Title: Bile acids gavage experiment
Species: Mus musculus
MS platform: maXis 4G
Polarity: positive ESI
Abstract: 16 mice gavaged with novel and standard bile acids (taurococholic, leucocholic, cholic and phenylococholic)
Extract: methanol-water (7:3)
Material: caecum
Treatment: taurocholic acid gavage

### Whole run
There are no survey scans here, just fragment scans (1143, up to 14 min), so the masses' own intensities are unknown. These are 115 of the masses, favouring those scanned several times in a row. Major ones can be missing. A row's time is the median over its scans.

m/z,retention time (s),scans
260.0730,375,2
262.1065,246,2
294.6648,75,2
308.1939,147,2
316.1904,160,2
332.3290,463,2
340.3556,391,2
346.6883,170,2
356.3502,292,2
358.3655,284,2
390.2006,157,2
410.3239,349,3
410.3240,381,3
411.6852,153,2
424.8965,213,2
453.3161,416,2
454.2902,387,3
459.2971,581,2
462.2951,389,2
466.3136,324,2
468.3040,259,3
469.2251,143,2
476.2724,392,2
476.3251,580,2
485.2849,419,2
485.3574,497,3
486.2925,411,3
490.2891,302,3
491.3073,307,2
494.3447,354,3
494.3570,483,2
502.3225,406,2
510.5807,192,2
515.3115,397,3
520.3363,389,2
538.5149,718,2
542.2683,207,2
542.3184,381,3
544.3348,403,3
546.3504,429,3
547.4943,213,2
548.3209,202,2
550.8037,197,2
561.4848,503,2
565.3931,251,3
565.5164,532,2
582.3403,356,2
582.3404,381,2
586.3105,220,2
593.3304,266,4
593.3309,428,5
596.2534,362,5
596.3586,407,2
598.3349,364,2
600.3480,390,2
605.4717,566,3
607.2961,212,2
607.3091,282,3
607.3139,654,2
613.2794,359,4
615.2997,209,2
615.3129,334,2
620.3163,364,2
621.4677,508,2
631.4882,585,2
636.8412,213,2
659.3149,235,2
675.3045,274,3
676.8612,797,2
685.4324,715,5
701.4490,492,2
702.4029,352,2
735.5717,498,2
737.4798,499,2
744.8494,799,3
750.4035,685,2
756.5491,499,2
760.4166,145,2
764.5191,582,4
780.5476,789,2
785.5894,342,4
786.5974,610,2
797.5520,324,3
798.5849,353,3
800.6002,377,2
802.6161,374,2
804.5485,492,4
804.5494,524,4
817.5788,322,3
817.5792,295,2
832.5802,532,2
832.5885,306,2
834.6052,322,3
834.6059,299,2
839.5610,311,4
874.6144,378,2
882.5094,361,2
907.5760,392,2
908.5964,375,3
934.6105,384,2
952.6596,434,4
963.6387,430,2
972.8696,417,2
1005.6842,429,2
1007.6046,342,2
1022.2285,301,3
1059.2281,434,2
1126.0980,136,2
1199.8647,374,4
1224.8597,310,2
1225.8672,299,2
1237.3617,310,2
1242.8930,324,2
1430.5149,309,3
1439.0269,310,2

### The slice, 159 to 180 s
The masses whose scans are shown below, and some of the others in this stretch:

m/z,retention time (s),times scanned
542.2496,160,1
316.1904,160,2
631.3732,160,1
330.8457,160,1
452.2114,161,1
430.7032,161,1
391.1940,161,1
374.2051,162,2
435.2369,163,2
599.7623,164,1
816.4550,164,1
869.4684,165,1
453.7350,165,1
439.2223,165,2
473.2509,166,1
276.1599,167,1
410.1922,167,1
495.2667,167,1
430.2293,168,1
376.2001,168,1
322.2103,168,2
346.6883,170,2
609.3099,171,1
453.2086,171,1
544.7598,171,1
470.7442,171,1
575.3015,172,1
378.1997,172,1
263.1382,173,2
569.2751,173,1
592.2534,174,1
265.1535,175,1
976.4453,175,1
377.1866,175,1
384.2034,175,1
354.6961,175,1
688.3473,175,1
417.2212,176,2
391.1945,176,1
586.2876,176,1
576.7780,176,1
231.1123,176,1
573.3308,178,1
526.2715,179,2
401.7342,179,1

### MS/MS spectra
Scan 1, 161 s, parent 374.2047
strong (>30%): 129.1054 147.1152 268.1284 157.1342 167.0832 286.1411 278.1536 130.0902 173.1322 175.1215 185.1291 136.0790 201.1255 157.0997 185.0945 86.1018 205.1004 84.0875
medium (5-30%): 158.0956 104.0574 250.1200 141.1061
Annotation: Low-mass fragments fit 173.1322 C13H17+, 157.1342 C8H17N2O+. Formula: undetermined. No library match.

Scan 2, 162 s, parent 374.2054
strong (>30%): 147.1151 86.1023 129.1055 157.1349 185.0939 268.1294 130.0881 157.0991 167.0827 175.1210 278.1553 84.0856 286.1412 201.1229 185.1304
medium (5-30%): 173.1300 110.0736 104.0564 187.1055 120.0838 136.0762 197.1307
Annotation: Low-mass fragments fit 136.0762 C8H10NO+. Formula: undetermined. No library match.

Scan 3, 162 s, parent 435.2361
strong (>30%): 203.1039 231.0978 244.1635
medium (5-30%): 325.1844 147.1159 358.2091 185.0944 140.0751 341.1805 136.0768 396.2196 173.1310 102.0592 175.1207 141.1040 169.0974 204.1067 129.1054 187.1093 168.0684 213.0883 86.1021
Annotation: Likely magnesium adduct ion: MgC15H38N3O8Na+. (p = 0.59)

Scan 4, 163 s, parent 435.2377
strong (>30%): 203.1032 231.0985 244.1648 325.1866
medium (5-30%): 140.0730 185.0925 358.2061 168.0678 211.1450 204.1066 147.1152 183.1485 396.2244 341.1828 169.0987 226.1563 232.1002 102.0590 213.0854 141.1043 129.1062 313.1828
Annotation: Likely magnesium adduct ion: MgC15H38N3O8Na+. (p = 0.59)

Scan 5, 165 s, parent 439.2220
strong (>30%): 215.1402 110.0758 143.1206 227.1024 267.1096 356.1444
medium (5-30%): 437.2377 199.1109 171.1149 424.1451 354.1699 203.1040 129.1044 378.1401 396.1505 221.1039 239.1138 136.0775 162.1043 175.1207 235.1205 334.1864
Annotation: Formula: undetermined. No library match.

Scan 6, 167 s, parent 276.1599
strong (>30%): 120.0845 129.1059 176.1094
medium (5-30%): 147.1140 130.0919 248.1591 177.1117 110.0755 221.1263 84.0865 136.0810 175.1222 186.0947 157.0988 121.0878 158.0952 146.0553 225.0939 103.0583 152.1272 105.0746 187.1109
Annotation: Formula: undetermined. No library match.

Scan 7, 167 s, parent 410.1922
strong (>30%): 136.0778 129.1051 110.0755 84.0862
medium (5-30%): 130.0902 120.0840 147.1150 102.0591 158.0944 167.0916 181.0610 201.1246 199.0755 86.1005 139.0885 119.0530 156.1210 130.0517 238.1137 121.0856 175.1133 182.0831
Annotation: Tentative composition C19H28N3O7+. A better scan would help confirm this. Some main peaks are unassigned, so the spectrum may be mixed.

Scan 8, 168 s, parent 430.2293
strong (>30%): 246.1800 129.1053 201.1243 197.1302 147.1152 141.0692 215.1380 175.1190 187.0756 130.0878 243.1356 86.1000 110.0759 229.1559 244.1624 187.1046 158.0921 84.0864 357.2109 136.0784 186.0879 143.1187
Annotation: Low-mass fragments fit 158.0921 C6H12N3O2+, 143.1187 C7H15N2O+. Formula: undetermined. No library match.

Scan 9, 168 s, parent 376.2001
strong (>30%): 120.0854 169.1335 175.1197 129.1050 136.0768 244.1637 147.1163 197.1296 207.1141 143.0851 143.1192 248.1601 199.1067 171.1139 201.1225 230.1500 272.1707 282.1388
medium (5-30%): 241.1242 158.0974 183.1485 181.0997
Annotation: Low-mass fragments fit 158.0974 C11H12N+, 143.0851 C11H11+. Formula: undetermined. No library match.

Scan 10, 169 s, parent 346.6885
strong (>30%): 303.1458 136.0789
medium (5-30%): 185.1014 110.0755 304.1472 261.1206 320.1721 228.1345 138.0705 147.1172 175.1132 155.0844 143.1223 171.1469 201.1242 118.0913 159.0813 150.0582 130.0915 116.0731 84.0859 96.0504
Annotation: Formula: undetermined. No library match.

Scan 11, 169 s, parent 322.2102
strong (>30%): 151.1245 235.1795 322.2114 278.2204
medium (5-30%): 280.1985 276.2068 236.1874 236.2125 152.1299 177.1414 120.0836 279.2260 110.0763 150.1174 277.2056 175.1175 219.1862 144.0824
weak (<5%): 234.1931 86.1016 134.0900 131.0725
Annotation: Mass differences fit CH2O2 to 276.2068, C3H2O3 to 236.2125. Formula: undetermined. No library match.

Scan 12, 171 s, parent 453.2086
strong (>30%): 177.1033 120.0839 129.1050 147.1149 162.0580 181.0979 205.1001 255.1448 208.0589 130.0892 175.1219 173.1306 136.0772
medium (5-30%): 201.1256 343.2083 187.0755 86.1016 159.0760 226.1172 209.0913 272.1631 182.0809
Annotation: Mass differences fit C12H20O10 to 129.1050. Low-mass fragments fit 159.0760 C6H11N2O3+. Formula: undetermined. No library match.

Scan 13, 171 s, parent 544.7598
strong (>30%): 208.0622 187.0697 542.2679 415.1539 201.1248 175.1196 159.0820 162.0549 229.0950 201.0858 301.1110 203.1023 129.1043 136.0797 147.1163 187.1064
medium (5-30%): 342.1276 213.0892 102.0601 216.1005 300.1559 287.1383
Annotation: Low-mass fragments fit 147.1163 C11H15+. Formula: undetermined. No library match.

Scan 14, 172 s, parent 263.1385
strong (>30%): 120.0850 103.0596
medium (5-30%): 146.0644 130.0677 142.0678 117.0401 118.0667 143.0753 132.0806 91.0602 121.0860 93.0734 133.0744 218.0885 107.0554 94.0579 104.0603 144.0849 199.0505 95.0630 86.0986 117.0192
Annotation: Tentative composition C14H19N2O3+. Some main peaks are unassigned, so the spectrum may be mixed.

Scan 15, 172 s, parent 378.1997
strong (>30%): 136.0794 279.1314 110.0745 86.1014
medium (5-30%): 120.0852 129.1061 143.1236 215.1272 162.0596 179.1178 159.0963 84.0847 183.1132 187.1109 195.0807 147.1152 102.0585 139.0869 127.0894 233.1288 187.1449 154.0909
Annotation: Tentative composition C19H28N3O5+. Another ion of the same compound would help confirm this. Some main peaks are unassigned, so the spectrum may be mixed.

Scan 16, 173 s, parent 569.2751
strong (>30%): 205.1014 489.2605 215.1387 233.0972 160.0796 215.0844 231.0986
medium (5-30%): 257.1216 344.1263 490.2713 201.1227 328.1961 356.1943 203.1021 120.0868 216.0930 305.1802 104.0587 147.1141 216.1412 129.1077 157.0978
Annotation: Low-mass fragments fit 157.0978 C7H13N2O2+. Formula: undetermined. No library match.

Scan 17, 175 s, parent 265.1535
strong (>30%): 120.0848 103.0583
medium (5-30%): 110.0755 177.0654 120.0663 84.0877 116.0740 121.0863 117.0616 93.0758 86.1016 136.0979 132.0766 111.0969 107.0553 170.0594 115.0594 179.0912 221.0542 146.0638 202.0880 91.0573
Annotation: Ion C14H21N2O3+, likely [M+H]+ of C14H20N2O3; structure open. Some main peaks are unassigned, so the spectrum may be mixed.

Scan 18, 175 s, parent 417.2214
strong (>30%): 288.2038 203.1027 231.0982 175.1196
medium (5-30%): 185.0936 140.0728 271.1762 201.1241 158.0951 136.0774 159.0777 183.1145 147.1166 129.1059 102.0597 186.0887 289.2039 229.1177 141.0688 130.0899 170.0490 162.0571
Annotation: Low-mass fragments fit 147.1166 C11H15+. Formula: undetermined. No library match.

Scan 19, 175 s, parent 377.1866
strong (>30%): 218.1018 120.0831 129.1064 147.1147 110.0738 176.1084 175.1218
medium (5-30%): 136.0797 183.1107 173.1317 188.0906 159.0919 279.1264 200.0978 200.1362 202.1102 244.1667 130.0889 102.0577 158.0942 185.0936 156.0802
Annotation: Low-mass fragments fit 159.0919 C10H11N2+, 156.0802 C11H10N+. Formula: undetermined. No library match.

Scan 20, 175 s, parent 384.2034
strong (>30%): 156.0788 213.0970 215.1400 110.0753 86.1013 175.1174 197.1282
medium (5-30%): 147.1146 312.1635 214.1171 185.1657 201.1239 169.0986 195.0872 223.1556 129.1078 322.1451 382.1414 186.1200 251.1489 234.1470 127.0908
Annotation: Formula: undetermined. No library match.

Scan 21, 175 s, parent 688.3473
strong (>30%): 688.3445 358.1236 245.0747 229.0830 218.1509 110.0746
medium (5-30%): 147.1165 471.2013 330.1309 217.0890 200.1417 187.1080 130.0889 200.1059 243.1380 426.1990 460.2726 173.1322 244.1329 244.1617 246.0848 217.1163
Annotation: Low-mass fragments fit 173.1322 C13H17+, 147.1165 C11H15+. Formula: undetermined. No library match.

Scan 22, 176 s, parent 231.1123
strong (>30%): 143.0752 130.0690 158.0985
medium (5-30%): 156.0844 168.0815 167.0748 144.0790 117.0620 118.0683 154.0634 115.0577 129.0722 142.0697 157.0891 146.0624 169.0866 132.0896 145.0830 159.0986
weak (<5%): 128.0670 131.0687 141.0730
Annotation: Tentative composition C13H15N2O2+. A better scan would help confirm this. Some main peaks are unassigned, so the spectrum may be mixed.

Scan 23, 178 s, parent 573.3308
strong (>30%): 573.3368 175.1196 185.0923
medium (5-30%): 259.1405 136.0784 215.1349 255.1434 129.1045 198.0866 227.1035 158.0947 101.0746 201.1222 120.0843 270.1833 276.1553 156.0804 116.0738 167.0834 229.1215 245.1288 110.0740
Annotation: Low-mass fragments fit 156.0804 C11H10N+. Formula: undetermined. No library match.

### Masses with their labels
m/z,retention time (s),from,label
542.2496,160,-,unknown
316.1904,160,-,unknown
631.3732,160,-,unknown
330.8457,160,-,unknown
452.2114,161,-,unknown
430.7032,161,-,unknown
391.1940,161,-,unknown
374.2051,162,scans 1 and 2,unknown
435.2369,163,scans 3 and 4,probably a magnesium adduct ion
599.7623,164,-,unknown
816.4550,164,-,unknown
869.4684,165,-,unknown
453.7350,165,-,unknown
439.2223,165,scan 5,unknown
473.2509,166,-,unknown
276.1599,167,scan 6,unknown
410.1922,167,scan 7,tentatively C19H28N3O7+ (the spectrum may be mixed)
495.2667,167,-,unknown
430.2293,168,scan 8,unknown
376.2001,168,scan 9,unknown
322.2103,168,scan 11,unknown
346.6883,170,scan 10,unknown
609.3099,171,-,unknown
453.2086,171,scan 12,unknown
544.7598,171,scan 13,unknown
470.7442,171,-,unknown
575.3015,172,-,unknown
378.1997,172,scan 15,tentatively C19H28N3O5+ (the spectrum may be mixed)
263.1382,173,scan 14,tentatively C14H19N2O3+ (the spectrum may be mixed)
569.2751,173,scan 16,unknown
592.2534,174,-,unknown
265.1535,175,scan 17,probably C14H20N2O3 [M+H]+ (the spectrum may be mixed)
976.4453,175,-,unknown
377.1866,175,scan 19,unknown
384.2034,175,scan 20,unknown
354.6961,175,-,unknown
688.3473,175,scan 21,unknown
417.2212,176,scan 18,unknown
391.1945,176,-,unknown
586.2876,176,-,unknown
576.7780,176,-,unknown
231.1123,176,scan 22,tentatively C13H15N2O2+ (the spectrum may be mixed)
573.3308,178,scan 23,unknown
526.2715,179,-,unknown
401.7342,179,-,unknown